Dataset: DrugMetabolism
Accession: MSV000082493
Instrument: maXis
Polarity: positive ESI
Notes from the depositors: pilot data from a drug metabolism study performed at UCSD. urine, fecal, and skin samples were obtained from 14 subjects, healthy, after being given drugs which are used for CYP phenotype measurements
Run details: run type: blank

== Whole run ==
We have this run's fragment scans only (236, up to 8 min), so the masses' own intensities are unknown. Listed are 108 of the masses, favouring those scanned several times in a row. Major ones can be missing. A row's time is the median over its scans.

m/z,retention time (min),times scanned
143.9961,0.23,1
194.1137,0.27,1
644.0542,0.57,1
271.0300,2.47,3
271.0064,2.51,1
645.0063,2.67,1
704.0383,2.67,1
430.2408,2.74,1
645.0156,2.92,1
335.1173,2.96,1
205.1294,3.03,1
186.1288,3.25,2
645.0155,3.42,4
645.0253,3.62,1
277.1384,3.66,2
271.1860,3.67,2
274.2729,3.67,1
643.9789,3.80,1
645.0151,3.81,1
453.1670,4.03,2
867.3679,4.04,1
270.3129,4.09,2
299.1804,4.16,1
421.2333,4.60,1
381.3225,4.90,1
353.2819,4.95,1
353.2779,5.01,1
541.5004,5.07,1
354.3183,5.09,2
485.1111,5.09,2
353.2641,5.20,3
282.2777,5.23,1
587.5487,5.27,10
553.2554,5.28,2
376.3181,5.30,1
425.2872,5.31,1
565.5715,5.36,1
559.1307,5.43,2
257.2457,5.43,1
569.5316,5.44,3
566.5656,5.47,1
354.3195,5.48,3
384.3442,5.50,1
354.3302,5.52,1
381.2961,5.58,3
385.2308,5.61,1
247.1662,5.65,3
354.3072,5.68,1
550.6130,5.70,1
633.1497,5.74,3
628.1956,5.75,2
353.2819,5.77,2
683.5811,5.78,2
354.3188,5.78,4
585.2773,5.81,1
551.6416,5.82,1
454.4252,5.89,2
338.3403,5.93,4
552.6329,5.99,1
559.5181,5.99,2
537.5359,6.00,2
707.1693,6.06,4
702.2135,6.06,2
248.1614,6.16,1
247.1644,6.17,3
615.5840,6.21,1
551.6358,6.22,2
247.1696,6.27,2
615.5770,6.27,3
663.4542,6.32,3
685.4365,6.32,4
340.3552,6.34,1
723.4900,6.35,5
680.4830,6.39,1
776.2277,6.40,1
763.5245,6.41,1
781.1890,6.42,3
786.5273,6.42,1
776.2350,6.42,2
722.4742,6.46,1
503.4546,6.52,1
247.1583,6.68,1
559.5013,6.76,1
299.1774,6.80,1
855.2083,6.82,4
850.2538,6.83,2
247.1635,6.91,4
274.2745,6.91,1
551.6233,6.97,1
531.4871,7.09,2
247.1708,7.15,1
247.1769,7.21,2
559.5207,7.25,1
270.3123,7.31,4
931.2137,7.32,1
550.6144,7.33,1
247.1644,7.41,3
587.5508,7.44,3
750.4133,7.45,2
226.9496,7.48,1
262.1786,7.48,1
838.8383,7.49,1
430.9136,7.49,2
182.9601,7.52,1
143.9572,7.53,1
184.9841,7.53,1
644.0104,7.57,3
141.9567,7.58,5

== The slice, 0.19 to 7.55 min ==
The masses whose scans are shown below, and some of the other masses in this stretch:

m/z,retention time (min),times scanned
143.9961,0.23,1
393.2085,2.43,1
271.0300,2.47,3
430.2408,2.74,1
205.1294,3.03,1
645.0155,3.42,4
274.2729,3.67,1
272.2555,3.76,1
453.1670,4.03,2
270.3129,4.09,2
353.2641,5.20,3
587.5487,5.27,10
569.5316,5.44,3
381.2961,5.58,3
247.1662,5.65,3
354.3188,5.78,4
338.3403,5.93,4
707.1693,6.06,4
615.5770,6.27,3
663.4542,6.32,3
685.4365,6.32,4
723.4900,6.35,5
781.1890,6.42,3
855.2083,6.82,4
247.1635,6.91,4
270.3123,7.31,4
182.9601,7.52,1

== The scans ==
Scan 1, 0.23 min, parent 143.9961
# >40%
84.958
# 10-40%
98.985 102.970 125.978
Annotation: Likely inorganic or metal-containing ion. A better scan would help confirm this.

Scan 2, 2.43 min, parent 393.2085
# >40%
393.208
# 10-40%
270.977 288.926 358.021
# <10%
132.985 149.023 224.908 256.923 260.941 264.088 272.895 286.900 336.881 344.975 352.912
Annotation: Composition C16H34NaO9+; not identified further. Another ion of the same compound would help confirm this.

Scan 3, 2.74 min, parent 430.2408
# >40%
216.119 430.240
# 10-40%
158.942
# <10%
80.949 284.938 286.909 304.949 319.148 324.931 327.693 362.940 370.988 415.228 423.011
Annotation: Composition C21H36NO8+; not identified further. A better scan would help confirm this. Much of the strong signal is not assigned to this ion.

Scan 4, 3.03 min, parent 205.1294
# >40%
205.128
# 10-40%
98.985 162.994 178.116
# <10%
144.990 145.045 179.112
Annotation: Composition C10H18N2NaO+; not identified further. A better scan would help confirm this.

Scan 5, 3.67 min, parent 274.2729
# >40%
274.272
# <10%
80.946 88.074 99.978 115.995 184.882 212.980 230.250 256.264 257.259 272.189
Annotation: C16H36NO2+; most likely C16H35NO2 as [M+H]+. No structure assigned.

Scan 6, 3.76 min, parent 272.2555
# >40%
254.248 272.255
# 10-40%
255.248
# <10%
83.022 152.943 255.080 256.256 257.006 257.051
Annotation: Composition C16H34NO2+; not identified further. A better scan would help confirm this.
Annotated peaks: m/z 254.248 C16H32NO+ loss of H2O; m/z 272.255 precursor

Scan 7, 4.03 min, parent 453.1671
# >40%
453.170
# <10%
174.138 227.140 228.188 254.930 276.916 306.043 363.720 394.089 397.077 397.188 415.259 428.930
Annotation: Ion formula probably C24H30KO6+. Another ion of the same compound would help confirm this.

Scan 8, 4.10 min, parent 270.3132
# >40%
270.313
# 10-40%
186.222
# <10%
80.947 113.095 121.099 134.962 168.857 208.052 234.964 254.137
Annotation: Ion formula probably C18H40N+. A better scan would help confirm this.

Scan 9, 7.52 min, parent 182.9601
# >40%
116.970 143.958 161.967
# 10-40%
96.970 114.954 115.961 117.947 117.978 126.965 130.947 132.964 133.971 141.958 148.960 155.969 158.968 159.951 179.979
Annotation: Likely inorganic or metal-containing ion. A better scan would help confirm this.

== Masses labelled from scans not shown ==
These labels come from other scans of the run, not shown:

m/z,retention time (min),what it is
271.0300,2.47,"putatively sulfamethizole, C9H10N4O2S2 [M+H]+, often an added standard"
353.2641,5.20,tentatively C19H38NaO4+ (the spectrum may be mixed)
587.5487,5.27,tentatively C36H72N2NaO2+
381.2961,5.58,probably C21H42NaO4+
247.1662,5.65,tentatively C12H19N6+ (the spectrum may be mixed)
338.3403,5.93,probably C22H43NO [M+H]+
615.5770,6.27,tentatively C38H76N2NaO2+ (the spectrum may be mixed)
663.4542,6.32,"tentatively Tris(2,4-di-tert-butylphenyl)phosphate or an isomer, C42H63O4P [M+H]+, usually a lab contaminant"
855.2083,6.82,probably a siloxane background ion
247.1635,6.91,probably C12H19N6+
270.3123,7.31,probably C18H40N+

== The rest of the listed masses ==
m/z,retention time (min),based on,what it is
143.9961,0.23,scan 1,probably an inorganic or metal-containing ion
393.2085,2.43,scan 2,probably C16H34NaO9+
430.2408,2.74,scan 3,probably C21H36NO8+ (the spectrum may be mixed)
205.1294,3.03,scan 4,probably C10H18N2NaO+
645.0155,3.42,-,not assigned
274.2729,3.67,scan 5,probably C16H35NO2 [M+H]+
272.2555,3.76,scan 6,probably C16H34NO2+
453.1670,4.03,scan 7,tentatively C24H30KO6+
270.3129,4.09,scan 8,tentatively C18H40N+
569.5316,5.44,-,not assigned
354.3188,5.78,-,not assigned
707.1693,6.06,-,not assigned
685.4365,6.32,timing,"probably [M+Na]+ of the molecule that gives 663.4542 (tentatively Tris(2,4-di-tert-butylphenyl)phosphate or an isomer), usually a lab contaminant"
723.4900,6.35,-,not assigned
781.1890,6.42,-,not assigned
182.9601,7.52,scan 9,probably an inorganic or metal-containing ion

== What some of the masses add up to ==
- At 6.32 min, 2 masses probably come from one molecule, tentatively Tris(2,4-di-tert-butylphenyl)phosphate or an isomer (C42H63O4P), usually a lab contaminant: 663.4542 [M+H]+ and 685.4365 [M+Na]+.